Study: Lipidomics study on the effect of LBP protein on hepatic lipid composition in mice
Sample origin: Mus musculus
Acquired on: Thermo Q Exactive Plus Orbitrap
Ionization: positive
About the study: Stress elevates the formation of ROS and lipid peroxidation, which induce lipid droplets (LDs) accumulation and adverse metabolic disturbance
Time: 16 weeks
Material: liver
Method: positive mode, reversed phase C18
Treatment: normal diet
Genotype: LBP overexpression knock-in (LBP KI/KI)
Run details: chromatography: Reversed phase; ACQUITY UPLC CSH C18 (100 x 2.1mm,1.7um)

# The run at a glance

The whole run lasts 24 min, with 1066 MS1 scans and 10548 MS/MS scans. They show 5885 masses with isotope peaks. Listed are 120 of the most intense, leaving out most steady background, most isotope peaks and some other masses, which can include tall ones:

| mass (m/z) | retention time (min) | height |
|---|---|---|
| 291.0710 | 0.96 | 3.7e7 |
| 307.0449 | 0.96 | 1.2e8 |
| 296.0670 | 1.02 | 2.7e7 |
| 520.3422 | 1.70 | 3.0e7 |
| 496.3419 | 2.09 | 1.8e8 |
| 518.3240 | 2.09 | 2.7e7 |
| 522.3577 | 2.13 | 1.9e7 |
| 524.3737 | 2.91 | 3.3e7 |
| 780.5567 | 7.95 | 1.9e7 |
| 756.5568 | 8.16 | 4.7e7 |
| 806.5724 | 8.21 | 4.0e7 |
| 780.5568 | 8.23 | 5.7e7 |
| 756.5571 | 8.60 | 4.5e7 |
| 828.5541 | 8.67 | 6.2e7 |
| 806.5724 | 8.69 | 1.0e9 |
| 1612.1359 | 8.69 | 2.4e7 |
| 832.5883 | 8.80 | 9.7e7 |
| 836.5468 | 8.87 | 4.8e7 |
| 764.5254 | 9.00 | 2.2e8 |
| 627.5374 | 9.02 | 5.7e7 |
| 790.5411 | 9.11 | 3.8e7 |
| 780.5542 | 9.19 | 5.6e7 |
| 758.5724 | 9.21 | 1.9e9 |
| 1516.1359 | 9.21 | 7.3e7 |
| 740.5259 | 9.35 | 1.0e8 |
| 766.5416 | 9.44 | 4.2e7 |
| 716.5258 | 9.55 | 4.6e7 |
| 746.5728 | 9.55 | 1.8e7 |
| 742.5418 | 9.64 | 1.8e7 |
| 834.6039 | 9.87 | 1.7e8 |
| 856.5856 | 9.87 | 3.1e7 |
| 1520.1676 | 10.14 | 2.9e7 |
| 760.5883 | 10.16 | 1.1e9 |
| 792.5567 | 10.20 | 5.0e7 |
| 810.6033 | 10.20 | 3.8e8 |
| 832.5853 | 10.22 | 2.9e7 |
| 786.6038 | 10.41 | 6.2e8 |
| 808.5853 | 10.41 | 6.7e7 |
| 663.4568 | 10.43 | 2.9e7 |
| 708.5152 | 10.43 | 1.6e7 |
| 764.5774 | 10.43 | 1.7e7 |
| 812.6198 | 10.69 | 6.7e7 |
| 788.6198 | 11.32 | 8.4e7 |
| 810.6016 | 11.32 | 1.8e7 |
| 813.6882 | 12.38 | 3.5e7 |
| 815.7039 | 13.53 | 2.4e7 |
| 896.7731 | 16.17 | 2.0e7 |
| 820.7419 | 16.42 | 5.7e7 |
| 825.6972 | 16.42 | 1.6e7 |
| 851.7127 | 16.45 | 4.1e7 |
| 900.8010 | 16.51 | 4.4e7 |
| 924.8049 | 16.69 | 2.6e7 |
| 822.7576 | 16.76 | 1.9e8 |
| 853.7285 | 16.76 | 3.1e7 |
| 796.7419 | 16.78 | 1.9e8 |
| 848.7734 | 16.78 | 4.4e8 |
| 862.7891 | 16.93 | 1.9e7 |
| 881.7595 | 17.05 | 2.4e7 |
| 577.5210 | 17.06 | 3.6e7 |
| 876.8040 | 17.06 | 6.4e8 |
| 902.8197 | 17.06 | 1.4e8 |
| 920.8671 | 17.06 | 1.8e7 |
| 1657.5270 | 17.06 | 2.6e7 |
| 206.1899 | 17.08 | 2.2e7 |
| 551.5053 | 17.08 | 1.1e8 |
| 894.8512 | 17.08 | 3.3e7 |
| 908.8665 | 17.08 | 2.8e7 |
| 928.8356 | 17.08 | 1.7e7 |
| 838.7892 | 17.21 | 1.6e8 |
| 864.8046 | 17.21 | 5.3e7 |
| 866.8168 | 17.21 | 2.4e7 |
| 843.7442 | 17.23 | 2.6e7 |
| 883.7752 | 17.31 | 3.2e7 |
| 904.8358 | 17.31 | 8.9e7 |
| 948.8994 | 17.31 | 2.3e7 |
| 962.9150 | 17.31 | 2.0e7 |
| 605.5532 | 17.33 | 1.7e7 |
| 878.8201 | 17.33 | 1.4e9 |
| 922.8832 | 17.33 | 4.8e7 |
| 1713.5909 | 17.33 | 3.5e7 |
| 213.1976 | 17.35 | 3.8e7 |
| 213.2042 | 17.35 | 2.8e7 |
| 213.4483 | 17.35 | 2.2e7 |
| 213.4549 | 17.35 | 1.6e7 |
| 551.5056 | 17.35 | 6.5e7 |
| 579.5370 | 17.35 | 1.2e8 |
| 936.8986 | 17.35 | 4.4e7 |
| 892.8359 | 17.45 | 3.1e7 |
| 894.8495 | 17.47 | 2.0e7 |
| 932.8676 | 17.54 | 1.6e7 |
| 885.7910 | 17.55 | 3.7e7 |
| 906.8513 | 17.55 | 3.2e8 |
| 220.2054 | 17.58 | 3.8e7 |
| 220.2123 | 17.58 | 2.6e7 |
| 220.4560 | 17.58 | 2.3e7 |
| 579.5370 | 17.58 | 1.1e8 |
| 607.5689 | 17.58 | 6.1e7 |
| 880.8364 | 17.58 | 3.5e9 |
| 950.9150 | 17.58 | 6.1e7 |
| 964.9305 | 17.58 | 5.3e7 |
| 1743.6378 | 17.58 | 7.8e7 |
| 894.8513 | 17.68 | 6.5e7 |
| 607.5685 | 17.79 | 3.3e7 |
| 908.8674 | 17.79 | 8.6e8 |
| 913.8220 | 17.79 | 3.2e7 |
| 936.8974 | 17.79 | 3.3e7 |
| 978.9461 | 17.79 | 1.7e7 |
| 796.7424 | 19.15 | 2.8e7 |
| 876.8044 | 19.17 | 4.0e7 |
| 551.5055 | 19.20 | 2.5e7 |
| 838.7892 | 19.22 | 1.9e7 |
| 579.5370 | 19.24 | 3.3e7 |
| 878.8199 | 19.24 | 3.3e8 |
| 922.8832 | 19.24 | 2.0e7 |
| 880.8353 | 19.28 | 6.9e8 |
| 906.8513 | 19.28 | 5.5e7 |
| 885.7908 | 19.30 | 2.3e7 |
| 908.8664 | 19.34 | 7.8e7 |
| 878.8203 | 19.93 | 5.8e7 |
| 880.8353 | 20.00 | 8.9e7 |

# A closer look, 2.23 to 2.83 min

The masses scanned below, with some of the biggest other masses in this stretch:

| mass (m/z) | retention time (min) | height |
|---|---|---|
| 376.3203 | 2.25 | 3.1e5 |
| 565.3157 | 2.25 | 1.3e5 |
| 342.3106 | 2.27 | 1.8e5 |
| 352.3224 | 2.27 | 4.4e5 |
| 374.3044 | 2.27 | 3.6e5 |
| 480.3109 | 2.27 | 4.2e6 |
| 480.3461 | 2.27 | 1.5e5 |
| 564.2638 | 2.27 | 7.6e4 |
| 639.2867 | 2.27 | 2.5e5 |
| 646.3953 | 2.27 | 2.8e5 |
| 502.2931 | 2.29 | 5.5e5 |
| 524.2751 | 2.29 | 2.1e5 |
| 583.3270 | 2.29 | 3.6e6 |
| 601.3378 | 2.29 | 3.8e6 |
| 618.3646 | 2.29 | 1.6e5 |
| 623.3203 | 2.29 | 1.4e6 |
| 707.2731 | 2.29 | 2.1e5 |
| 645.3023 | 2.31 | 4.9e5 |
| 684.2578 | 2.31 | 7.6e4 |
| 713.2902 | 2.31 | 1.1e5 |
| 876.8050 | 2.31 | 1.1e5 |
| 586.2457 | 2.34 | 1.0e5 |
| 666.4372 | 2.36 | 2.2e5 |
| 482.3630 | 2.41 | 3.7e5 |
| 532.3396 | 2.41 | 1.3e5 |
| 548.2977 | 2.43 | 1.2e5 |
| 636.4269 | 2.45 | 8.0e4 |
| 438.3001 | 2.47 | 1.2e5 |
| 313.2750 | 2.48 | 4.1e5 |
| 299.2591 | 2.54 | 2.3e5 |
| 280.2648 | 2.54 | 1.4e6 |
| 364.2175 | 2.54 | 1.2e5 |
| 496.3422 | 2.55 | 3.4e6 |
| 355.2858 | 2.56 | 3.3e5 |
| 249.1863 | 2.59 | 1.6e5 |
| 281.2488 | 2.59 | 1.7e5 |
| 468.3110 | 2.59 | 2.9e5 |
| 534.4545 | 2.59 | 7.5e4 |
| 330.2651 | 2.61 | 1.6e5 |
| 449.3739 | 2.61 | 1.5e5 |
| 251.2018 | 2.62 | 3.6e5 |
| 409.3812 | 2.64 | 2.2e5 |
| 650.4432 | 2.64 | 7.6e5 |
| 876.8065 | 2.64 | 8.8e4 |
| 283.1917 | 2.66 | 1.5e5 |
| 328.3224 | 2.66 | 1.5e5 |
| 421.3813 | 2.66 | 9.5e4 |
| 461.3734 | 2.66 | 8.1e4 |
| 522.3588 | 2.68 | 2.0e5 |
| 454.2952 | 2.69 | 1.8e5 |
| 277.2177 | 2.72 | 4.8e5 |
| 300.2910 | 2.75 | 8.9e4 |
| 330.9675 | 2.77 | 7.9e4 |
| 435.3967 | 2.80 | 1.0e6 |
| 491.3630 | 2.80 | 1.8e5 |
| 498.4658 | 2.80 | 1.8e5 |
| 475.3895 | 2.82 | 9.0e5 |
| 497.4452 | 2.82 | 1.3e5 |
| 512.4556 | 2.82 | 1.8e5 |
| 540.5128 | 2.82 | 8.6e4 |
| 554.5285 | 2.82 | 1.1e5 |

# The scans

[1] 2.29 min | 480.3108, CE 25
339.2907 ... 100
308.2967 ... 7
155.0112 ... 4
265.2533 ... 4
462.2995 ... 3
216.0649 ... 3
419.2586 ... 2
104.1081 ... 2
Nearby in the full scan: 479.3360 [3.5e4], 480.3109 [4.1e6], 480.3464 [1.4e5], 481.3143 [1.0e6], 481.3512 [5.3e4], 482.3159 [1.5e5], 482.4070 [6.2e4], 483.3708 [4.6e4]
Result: Lipid: LPE 18:1 (C23H46NO7P, [M+H]+).
Peak formulas, by exact mass:
- 308.2967 = C20H38NO+ (C3H9O6P lost)
- 155.0112 = C3H8O5P+

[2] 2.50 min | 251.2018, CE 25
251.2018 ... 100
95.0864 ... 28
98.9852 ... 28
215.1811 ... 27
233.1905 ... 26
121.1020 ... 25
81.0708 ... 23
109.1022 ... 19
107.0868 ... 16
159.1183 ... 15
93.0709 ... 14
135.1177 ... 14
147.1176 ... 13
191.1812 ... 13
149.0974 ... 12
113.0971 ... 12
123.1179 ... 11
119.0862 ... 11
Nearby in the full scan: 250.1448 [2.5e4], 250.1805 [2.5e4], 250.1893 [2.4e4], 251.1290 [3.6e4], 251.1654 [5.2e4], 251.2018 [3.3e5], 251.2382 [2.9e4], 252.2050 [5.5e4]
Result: Composition C16H27O2+; not identified further. (p = 1.00).
Peak formulas, by exact mass:
- 251.2018 = C16H27O2+ (precursor)
- 215.1811 = C16H23+ (2 H2O lost)
- 191.1812 = C14H23+ (C2H4O2 lost)
- 149.0974 = C10H13O+ (C6H14O lost)
- 147.1176 = C11H15+ (C5H12O2 lost)
- 135.1177 = C10H15+ (C6H12O2 lost)
- 123.1179 = C9H15+ (C7H12O2 lost)
- 121.1020 = C9H13+ (C7H14O2 lost)
- 119.0862 = C9H11+ (C7H16O2 lost)
- 113.0971 = C7H13O+ (C9H14O lost)
- 109.1022 = C8H13+ (C8H14O2 lost)
- 107.0868 = C8H11+ (C8H16O2 lost)
- 95.0864 = C7H11+ (C9H16O2 lost)
- 93.0709 = C7H9+ (C9H18O2 lost)
- 81.0708 = C6H9+ (C10H18O2 lost)

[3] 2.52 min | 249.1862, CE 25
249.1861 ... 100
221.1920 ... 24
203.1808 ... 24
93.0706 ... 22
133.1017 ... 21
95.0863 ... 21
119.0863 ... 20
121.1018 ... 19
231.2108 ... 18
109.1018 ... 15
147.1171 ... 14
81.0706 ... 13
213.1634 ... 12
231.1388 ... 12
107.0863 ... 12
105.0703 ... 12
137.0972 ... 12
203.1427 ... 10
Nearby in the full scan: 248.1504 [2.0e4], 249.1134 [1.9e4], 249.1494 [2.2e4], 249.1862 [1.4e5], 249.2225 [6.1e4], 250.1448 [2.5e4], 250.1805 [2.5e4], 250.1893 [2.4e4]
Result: Composition C16H25O2+; not identified further. (p = 1.00).
Peak formulas, by exact mass:
- 249.1861 = C16H25O2+ (precursor)
- 221.1920 = C15H25O+ (CO lost)
- 203.1808 = C15H23+ (CH2O2 lost)
- 147.1171 = C11H15+ (C5H10O2 lost)
- 137.0972 = C9H13O+ (C7H12O lost)
- 133.1017 = C10H13+ (C6H12O2 lost)
- 121.1018 = C9H13+ (C7H12O2 lost)
- 119.0863 = C9H11+ (C7H14O2 lost)
- 109.1018 = C8H13+ (C8H12O2 lost)
- 107.0863 = C8H11+ (C8H14O2 lost)
- 105.0703 = C8H9+ (C8H16O2 lost)
- 95.0863 = C7H11+ (C9H14O2 lost)
- 93.0706 = C7H9+ (C9H16O2 lost)
- 81.0706 = C6H9+ (C10H16O2 lost)

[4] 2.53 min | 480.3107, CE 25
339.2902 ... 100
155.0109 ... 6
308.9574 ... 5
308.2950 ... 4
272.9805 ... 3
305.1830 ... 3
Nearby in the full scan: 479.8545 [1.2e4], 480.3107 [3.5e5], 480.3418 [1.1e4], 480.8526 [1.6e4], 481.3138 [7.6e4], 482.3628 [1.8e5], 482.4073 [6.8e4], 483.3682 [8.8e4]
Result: lysophosphatidylethanolamine; LPE 18:1; C23H46NO7P; [M+H]+. Double-bond position and branching are not determined.
Peak formulas, by exact mass:
- 155.0109 = C3H8O5P+

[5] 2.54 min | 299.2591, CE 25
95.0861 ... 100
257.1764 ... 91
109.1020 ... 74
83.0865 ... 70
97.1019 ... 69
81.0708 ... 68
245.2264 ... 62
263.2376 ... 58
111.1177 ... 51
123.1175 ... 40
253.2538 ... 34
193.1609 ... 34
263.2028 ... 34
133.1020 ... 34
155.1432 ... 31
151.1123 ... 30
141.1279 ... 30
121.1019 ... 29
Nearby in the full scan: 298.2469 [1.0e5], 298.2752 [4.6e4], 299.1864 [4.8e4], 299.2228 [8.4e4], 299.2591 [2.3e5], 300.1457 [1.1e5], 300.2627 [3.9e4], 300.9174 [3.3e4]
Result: Composition C18H35O3+; not identified further. (p = 1.00). Class: Fatty Acyls.
Peak formulas, by exact mass:
- 253.2538 = C17H33O+ (CH2O2 lost)
- 151.1123 = C10H15O+
- 141.1279 = C9H17O+ (C9H18O2 lost)
- 133.1020 = C10H13+
- 123.1175 = C9H15+ (C9H20O3 lost)
- 121.1019 = C9H13+
- 111.1177 = C8H15+ (C10H20O3 lost)
- 109.1020 = C8H13+ (C10H22O3 lost)
- 97.1019 = C7H13+
- 95.0861 = C7H11+
- 83.0865 = C6H11+
- 81.0708 = C6H9+

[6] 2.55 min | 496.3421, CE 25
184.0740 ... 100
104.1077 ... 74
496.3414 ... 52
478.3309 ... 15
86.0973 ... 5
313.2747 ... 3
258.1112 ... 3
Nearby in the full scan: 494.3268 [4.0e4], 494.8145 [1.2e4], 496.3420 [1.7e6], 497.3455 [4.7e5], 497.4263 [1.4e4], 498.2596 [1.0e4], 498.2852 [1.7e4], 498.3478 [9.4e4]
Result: [M+H]+ of LPC 16:0, C24H50NO7P (rule-based lipid annotation).
Peak formulas, by exact mass:
- 496.3414 = C24H51NO7P+ (precursor)
- 184.0740 = C5H15NO4P+
- 104.1077 = C5H14NO+
- 86.0973 = C5H12N+

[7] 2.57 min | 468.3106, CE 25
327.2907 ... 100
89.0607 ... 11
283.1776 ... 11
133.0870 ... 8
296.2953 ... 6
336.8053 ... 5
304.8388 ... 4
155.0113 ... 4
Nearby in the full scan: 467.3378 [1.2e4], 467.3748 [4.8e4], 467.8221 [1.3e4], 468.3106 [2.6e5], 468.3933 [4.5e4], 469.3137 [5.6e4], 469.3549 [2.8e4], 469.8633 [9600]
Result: Level 3: LPE 17:0 | C22H46NO7P | [M+H]+.
Peak formulas, by exact mass:
- 155.0113 = C3H8O5P+
- 133.0870 = C6H13O3+
- 89.0607 = C4H9O2+

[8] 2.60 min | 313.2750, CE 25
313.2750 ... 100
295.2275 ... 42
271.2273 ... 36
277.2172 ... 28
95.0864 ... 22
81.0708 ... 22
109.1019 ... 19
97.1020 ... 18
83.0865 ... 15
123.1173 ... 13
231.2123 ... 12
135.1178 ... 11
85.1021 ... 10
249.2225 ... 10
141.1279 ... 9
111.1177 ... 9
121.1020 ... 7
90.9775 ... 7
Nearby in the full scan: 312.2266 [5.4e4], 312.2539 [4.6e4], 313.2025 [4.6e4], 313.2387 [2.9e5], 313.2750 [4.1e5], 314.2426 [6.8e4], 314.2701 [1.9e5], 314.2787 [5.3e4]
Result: Composition C19H37O3+; not identified further. May be an in-source fragment. (p = 0.99) The spectrum may be mixed.
Peak formulas, by exact mass:
- 313.2750 = C19H37O3+ (precursor)
- 249.2225 = C17H29O+
- 231.2123 = C17H27+
- 141.1279 = C9H17O+ (C10H20O2 lost)
- 135.1178 = C10H15+
- 123.1173 = C9H15+ (C10H22O3 lost)
- 121.1020 = C9H13+
- 111.1177 = C8H15+
- 109.1019 = C8H13+
- 97.1020 = C7H13+
- 95.0864 = C7H11+
- 85.1021 = C6H13+
- 83.0865 = C6H11+
- 81.0708 = C6H9+

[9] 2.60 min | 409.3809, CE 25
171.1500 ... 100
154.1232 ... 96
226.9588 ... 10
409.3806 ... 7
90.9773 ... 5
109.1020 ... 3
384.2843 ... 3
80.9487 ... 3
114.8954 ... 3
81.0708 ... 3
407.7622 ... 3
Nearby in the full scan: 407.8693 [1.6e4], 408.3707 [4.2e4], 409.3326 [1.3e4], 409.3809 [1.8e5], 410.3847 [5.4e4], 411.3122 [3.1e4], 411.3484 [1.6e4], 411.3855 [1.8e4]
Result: Ion C25H49N2O2+, likely [M+H]+ of C25H48N2O2; structure open. (p = 0.93).
Peak formulas, by exact mass:
- 409.3806 = C25H49N2O2+ (precursor)
- 171.1500 = C9H19N2O+
- 154.1232 = C9H16NO+

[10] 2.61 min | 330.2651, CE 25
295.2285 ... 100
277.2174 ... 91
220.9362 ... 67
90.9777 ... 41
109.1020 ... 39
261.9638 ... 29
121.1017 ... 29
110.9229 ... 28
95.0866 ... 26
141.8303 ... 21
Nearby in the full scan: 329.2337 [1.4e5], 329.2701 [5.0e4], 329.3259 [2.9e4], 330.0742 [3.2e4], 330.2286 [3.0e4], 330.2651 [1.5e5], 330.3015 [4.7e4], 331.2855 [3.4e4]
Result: Ion C18H36NO4+, likely [M+NH4]+ of C18H32O4; structure open. (p = 0.96).
Peak formulas, by exact mass:
- 295.2285 = C18H31O3+ (H2O + NH3 lost)
- 277.2174 = C18H29O2+ (2 H2O + NH3 lost)
- 121.1017 = C9H13+
- 109.1020 = C8H13+
- 95.0866 = C7H11+

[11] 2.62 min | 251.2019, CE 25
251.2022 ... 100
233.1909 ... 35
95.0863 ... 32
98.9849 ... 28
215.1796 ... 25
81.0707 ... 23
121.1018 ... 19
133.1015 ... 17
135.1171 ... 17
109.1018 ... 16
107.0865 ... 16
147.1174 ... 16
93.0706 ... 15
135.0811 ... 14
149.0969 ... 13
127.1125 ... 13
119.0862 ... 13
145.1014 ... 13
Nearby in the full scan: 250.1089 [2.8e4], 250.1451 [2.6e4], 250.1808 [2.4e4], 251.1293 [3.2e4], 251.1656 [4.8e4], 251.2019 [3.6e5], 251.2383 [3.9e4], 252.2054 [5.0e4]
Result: Composition C16H27O2+; not identified further. (p = 1.00).
Peak formulas, by exact mass:
- 251.2022 = C16H27O2+ (precursor)
- 233.1909 = C16H25O+ (H2O lost)
- 149.0969 = C10H13O+ (C6H14O lost)
- 147.1174 = C11H15+ (C5H12O2 lost)
- 135.1171 = C10H15+ (C6H12O2 lost)
- 135.0811 = C9H11O+ (C7H16O lost)
- 133.1015 = C10H13+ (C6H14O2 lost)
- 127.1125 = C8H15O+ (C8H12O lost)
- 121.1018 = C9H13+ (C7H14O2 lost)
- 119.0862 = C9H11+ (C7H16O2 lost)
- 109.1018 = C8H13+ (C8H14O2 lost)
- 107.0865 = C8H11+ (C8H16O2 lost)
- 95.0863 = C7H11+ (C9H16O2 lost)
- 93.0706 = C7H9+ (C9H18O2 lost)
- 81.0707 = C6H9+ (C10H18O2 lost)

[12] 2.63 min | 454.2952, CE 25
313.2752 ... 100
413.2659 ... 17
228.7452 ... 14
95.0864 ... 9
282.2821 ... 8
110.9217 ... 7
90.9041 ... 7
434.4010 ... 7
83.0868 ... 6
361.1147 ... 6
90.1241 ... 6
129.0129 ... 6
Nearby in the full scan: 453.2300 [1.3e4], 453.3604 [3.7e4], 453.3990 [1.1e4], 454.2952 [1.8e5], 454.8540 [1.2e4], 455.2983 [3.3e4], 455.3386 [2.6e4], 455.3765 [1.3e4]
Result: Lipid: LPE 16:0 (C21H44NO7P, [M+H]+).
Peak formulas, by exact mass:
- 313.2752 = C19H37O3+ (C2H8NO4P lost)
- 282.2821 = C18H36NO+ (C3H9O6P lost)
- 95.0864 = C7H11+
- 83.0868 = C6H11+

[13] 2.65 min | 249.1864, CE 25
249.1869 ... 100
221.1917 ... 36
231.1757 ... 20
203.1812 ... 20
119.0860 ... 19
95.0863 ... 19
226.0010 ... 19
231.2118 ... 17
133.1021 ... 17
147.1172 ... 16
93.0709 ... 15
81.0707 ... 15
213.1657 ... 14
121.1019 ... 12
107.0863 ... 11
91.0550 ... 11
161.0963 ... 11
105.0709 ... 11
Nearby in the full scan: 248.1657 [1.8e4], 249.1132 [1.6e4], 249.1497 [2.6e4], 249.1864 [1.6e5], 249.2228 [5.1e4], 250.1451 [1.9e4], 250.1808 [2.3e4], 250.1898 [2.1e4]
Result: Composition C16H25O2+; not identified further. (p = 0.99).
Peak formulas, by exact mass:
- 249.1869 = C16H25O2+ (precursor)
- 231.1757 = C16H23O+ (H2O lost)
- 221.1917 = C15H25O+ (CO lost)
- 213.1657 = C16H21+ (2 H2O lost)
- 203.1812 = C15H23+ (CH2O2 lost)
- 147.1172 = C11H15+ (C5H10O2 lost)
- 133.1021 = C10H13+ (C6H12O2 lost)
- 121.1019 = C9H13+ (C7H12O2 lost)
- 119.0860 = C9H11+ (C7H14O2 lost)
- 107.0863 = C8H11+ (C8H14O2 lost)
- 105.0709 = C8H9+ (C8H16O2 lost)
- 95.0863 = C7H11+ (C9H14O2 lost)
- 93.0709 = C7H9+ (C9H16O2 lost)
- 91.0550 = C7H7+ (C9H18O2 lost)
- 81.0707 = C6H9+ (C10H16O2 lost)

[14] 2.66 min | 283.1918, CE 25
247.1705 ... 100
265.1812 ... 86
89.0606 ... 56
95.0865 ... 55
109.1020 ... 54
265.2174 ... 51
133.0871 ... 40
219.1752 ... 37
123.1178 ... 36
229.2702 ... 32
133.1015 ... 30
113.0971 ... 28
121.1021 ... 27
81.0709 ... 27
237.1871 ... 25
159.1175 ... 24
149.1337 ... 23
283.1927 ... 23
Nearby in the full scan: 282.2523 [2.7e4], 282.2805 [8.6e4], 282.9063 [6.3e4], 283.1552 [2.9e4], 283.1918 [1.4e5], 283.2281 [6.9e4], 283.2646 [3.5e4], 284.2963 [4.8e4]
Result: Ion C16H27O4+, likely [M+H]+ of C16H26O4; structure open. (p = 0.91).
Peak formulas, by exact mass:
- 283.1927 = C16H27O4+ (precursor)
- 265.1812 = C16H25O3+ (H2O lost)
- 247.1705 = C16H23O2+ (2 H2O lost)
- 237.1871 = C15H25O2+ (CH2O2 lost)
- 219.1752 = C15H23O+ (CH2O2 + H2O lost)
- 149.1337 = C11H17+ (C5H10O4 lost)
- 133.1015 = C10H13+ (C6H14O4 lost)
- 123.1178 = C9H15+ (C7H12O4 lost)
- 121.1021 = C9H13+ (C7H14O4 lost)
- 113.0971 = C7H13O+ (C9H14O3 lost)
- 109.1020 = C8H13+ (C8H14O4 lost)
- 95.0865 = C7H11+ (C9H16O4 lost)
- 81.0709 = C6H9+

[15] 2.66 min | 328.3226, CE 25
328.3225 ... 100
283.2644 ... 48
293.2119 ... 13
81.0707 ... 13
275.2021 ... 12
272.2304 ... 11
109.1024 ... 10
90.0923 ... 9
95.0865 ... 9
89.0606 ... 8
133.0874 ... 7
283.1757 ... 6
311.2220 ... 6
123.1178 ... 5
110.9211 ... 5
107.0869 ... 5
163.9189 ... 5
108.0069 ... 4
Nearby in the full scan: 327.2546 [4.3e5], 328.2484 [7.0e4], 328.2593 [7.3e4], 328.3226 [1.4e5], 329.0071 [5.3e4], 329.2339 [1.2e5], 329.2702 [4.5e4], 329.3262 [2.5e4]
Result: Composition C20H42NO2+; not identified further. (p = 0.99).
Peak formulas, by exact mass:
- 328.3225 = C20H42NO2+ (precursor)
- 283.2644 = C18H35O2+ (C2H7N lost)
- 123.1178 = C9H15+
- 109.1024 = C8H13+
- 107.0869 = C8H11+
- 95.0865 = C7H11+
- 90.0923 = C4H12NO+
- 81.0707 = C6H9+
Candidates for C20H41NO2 [M+H]+, with the chance of each:
- 2-(dimethylamino)ethyl hexadecanoate, CCCCCCCCCCCCCCCC(=O)OCCN(C)C: 0.25
- 1-(dimethylamino)ethyl hexadecanoate, CCCCCCCCCCCCCCCC(=O)OC(C)N(C)C: 0.07
- N-ethyl-N-(2-hydroxyethyl)hexadecanamide, CCCCCCCCCCCCCCCC(=O)N(CC)CCO: 0.06
- other: 0.62

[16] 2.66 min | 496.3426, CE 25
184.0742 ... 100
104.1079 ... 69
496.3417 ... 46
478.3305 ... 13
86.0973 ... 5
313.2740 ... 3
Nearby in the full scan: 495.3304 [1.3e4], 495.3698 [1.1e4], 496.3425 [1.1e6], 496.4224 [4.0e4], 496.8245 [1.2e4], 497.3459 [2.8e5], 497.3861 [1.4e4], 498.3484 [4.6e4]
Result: Fragments are those of a lysophosphatidylcholine. Mass fits LPC 16:0, C24H50NO7P, as [M+H]+.
Peak formulas, by exact mass:
- 496.3417 = C24H51NO7P+ (precursor)
- 184.0742 = C5H15NO4P+
- 104.1079 = C5H14NO+
- 86.0973 = C5H12N+

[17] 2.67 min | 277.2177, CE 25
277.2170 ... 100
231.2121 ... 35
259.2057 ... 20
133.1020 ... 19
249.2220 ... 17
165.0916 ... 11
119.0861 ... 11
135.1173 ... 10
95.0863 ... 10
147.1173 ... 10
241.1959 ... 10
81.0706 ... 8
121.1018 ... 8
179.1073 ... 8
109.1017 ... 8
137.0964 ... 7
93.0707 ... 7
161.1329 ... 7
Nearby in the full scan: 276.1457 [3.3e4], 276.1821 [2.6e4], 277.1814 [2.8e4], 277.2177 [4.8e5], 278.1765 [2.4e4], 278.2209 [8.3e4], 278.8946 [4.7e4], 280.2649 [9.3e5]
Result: Composition C18H29O2+; not identified further. (p = 1.00).
Peak formulas, by exact mass:
- 277.2170 = C18H29O2+ (precursor)
- 231.2121 = C17H27+ (CH2O2 lost)
- 179.1073 = C11H15O2+ (C7H14 lost)
- 165.0916 = C10H13O2+ (C8H16 lost)
- 161.1329 = C12H17+ (C6H12O2 lost)
- 147.1173 = C11H15+ (C7H14O2 lost)
- 137.0964 = C9H13O+ (C9H16O lost)
- 135.1173 = C10H15+ (C8H14O2 lost)
- 133.1020 = C10H13+ (C8H16O2 lost)
- 121.1018 = C9H13+ (C9H16O2 lost)
- 119.0861 = C9H11+ (C9H18O2 lost)
- 109.1017 = C8H13+ (C10H16O2 lost)
- 95.0863 = C7H11+ (C11H18O2 lost)
- 93.0707 = C7H9+ (C11H20O2 lost)
- 81.0706 = C6H9+ (C12H20O2 lost)

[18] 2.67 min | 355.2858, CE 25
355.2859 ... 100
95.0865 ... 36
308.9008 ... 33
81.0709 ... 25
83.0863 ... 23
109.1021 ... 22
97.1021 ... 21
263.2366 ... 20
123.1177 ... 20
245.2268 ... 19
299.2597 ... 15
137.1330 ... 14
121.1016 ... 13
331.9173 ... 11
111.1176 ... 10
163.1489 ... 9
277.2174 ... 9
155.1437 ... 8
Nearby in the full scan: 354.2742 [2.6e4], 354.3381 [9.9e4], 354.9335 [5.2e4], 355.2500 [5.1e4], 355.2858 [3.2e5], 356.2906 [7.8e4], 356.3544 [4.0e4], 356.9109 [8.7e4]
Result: Composition C21H39O4+; not identified further. (p = 0.99).
Peak formulas, by exact mass:
- 355.2859 = C21H39O4+ (precursor)
- 299.2597 = C18H35O3+ (C3H4O lost)
- 163.1489 = C12H19+ (C9H20O4 lost)
- 155.1437 = C10H19O+
- 137.1330 = C10H17+
- 123.1177 = C9H15+
- 121.1016 = C9H13+
- 111.1176 = C8H15+
- 109.1021 = C8H13+
- 97.1021 = C7H13+
- 95.0865 = C7H11+
- 83.0863 = C6H11+
- 81.0709 = C6H9+

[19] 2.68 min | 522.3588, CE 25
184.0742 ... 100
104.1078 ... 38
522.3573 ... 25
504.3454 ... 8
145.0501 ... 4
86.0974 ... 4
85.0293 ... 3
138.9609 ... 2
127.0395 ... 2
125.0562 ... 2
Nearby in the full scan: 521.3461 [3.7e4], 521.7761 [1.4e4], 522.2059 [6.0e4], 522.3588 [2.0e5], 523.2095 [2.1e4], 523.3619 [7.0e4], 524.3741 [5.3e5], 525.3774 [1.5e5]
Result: Lipid: LPC 18:1 (C26H52NO7P, [M+H]+).
Peak formulas, by exact mass:
- 522.3573 = C26H53NO7P+ (precursor)
- 184.0742 = C5H15NO4P+
- 145.0501 = C6H9O4+
- 104.1078 = C5H14NO+

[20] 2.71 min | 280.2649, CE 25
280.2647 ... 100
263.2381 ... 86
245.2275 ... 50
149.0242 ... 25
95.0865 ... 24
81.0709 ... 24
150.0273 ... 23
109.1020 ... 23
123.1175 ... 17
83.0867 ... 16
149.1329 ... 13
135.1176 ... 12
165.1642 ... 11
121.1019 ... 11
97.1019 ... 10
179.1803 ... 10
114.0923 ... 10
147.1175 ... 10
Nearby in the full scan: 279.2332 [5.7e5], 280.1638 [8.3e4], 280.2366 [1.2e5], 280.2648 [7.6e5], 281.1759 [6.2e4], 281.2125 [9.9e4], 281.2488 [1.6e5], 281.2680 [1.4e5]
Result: Composition C18H34NO+; not identified further. (p = 1.00).
Peak formulas, by exact mass:
- 280.2647 = C18H34NO+ (precursor)
- 263.2381 = C18H31O+ (NH3 lost)
- 245.2275 = C18H29+ (H2O + NH3 lost)
- 179.1803 = C13H23+ (C5H11NO lost)
- 165.1642 = C12H21+ (C6H13NO lost)
- 149.1329 = C11H17+ (C7H17NO lost)
- 147.1175 = C11H15+
- 135.1176 = C10H15+ (C8H19NO lost)
- 123.1175 = C9H15+ (C9H19NO lost)
- 121.1019 = C9H13+ (C9H21NO lost)
- 114.0923 = C6H12NO+ (C12H22 lost)
- 109.1020 = C8H13+ (C10H21NO lost)
- 97.1019 = C7H13+ (C11H21NO lost)
- 95.0865 = C7H11+ (C11H23NO lost)
- 83.0867 = C6H11+ (C12H23NO lost)
- 81.0709 = C6H9+ (C12H25NO lost)

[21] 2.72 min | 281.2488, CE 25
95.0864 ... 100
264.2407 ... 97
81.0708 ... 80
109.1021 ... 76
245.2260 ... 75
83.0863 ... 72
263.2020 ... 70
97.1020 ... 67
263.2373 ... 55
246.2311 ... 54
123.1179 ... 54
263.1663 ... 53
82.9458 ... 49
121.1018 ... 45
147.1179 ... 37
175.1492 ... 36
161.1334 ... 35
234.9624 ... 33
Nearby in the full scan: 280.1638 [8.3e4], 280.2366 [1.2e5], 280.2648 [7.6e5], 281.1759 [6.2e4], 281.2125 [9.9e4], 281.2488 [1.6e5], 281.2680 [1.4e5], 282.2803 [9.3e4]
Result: Composition C18H33O2+; not identified further. (p = 1.00). Class: Fatty Acyls.
Peak formulas, by exact mass:
- 147.1179 = C11H15+
- 123.1179 = C9H15+ (C9H18O2 lost)
- 121.1018 = C9H13+ (C9H20O2 lost)
- 109.1021 = C8H13+ (C10H20O2 lost)
- 97.1020 = C7H13+ (C11H20O2 lost)
- 95.0864 = C7H11+ (C11H22O2 lost)
- 83.0863 = C6H11+ (C12H22O2 lost)
- 81.0708 = C6H9+

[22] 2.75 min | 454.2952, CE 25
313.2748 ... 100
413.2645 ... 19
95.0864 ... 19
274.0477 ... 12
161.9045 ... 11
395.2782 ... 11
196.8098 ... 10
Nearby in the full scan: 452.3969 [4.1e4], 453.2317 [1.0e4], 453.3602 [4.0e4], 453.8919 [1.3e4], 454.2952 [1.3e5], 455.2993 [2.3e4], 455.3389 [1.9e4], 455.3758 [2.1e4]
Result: Fragments are those of a lysophosphatidylethanolamine. Mass fits LPE 16:0, C21H44NO7P, as [M+H]+.
Peak formulas, by exact mass:
- 95.0864 = C7H11+

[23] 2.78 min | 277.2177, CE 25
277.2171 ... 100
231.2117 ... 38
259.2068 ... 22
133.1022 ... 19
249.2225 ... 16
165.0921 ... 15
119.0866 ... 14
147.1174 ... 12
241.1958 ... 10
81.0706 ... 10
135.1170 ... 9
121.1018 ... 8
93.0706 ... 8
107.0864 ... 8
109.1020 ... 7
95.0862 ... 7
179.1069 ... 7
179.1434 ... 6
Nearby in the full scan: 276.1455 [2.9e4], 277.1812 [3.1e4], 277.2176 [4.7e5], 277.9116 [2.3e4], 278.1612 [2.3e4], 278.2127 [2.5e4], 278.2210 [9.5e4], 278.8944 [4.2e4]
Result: Composition C18H29O2+; not identified further. May be an in-source fragment. (p = 1.00).
Peak formulas, by exact mass:
- 277.2171 = C18H29O2+ (precursor)
- 259.2068 = C18H27O+ (H2O lost)
- 249.2225 = C17H29O+ (CO lost)
- 231.2117 = C17H27+ (CH2O2 lost)
- 165.0921 = C10H13O2+ (C8H16 lost)
- 147.1174 = C11H15+ (C7H14O2 lost)
- 135.1170 = C10H15+ (C8H14O2 lost)
- 133.1022 = C10H13+ (C8H16O2 lost)
- 121.1018 = C9H13+ (C9H16O2 lost)
- 119.0866 = C9H11+ (C9H18O2 lost)
- 109.1020 = C8H13+ (C10H16O2 lost)
- 107.0864 = C8H11+ (C10H18O2 lost)
- 95.0862 = C7H11+ (C11H18O2 lost)
- 93.0706 = C7H9+ (C11H20O2 lost)
- 81.0706 = C6H9+ (C12H20O2 lost)

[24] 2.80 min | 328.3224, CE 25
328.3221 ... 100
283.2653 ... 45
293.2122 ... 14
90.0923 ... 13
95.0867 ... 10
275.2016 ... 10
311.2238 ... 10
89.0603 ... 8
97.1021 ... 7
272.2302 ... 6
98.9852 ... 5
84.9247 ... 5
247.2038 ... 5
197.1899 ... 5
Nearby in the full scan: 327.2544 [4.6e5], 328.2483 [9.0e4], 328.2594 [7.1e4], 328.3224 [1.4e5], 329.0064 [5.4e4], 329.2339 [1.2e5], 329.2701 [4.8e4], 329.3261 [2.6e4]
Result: Composition C20H42NO2+; not identified further. (p = 0.99).
Peak formulas, by exact mass:
- 328.3221 = C20H42NO2+ (precursor)
- 283.2653 = C18H35O2+ (C2H7N lost)
- 97.1021 = C7H13+
- 95.0867 = C7H11+
- 90.0923 = C4H12NO+
Candidates for C20H41NO2 [M+H]+, with the chance of each:
- 2-(dimethylamino)ethyl hexadecanoate, CCCCCCCCCCCCCCCC(=O)OCCN(C)C: 0.25
- 1-(dimethylamino)ethyl hexadecanoate, CCCCCCCCCCCCCCCC(=O)OC(C)N(C)C: 0.07
- N-ethyl-N-(2-hydroxyethyl)hexadecanamide, CCCCCCCCCCCCCCCC(=O)N(CC)CCO: 0.06
- other: 0.62

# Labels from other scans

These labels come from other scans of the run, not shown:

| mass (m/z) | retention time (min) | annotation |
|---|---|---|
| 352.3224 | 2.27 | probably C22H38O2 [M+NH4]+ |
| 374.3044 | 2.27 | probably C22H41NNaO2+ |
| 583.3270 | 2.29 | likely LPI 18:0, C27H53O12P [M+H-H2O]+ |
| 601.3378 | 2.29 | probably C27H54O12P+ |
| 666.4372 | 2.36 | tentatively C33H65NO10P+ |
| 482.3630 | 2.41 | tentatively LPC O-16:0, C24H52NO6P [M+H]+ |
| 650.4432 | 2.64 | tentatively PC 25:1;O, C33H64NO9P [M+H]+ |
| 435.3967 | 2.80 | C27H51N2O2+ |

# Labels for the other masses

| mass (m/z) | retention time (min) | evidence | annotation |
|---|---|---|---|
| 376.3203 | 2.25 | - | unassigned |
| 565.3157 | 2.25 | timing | probably [M+H-2H2O]+ of the molecule that gives 583.3270 (likely LPI 18:0) |
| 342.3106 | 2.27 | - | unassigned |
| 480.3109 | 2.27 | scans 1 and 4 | LPE 18:1, C23H46NO7P [M+H]+ |
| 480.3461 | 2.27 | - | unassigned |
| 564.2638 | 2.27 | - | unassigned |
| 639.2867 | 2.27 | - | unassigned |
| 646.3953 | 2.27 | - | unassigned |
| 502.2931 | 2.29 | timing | probably [M+Na]+ of the molecule that gives 480.3109 (LPE 18:1) |
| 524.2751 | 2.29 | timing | probably [M+2Na-H]+ of the molecule that gives 480.3109 (LPE 18:1) |
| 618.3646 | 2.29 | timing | probably [M+NH4]+ of the molecule that gives 583.3270 (likely LPI 18:0) |
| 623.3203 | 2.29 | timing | probably [M+Na]+ of the molecule that gives 601.3378 (C27H53O12P) |
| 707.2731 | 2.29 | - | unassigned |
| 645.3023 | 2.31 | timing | probably [M+2Na-H]+ of the molecule that gives 583.3270 (likely LPI 18:0) |
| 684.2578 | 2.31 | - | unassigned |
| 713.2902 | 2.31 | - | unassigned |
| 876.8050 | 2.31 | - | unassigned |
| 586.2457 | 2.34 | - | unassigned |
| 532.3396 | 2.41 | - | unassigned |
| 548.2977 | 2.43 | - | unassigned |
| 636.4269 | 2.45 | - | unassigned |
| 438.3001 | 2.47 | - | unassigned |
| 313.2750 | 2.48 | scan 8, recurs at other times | C19H37O3+ (the spectrum may be mixed) (perhaps background, or a peak's tail) |
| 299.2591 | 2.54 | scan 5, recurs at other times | C18H35O3+ (perhaps background, or a peak's tail) |
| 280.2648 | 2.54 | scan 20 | C18H34NO+ |
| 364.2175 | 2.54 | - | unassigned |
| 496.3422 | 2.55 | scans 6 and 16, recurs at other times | LPC 16:0, C24H50NO7P [M+H]+ (perhaps background, or a peak's tail) |
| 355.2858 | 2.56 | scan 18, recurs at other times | C21H39O4+ (perhaps background, or a peak's tail) |
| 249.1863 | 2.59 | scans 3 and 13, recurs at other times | C16H25O2+ (perhaps background, or a peak's tail) |
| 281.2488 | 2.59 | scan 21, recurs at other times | C18H33O2+ (perhaps background, or a peak's tail) |
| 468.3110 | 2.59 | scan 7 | LPE 17:0, C22H46NO7P [M+H]+ |
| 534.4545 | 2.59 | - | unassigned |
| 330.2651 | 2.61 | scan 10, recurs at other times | probably C18H32O4 [M+NH4]+ (perhaps background, or a peak's tail) |
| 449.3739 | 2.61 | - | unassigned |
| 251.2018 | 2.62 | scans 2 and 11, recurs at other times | C16H27O2+ (perhaps background, or a peak's tail) |
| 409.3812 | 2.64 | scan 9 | probably C25H48N2O2 [M+H]+ |
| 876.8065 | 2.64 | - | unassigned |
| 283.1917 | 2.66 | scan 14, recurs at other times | probably C16H26O4 [M+H]+ (perhaps background, or a peak's tail) |
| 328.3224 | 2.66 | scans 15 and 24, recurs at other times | C20H42NO2+ (perhaps background, or a peak's tail) |
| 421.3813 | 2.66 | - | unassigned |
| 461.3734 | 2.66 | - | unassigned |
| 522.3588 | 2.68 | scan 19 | LPC 18:1, C26H52NO7P [M+H]+ |
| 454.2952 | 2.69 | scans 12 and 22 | LPE 16:0, C21H44NO7P [M+H]+ |
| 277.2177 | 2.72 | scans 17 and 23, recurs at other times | C18H29O2+ (perhaps background, or a peak's tail) |
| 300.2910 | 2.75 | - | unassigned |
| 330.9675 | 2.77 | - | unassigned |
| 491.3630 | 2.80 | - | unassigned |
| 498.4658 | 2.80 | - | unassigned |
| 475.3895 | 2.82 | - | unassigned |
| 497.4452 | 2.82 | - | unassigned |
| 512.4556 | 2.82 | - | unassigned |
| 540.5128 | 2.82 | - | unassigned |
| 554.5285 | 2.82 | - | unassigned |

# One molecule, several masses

- At 2.27 min, 3 masses probably come from one molecule, LPE 18:1 (C23H46NO7P): 480.3109 [M+H]+, 502.2931 [M+Na]+ and 524.2751 [M+2Na-H]+.
- At 2.29 min, 4 masses probably come from one molecule, likely LPI 18:0 (C27H53O12P): 583.3270 [M+H-H2O]+, 618.3646 [M+NH4]+, 565.3157 [M+H-2H2O]+ and 645.3023 [M+2Na-H]+.
- At 2.29 min, 2 masses probably come from one molecule, C27H53O12P: 601.3378 [M+H]+ and 623.3203 [M+Na]+.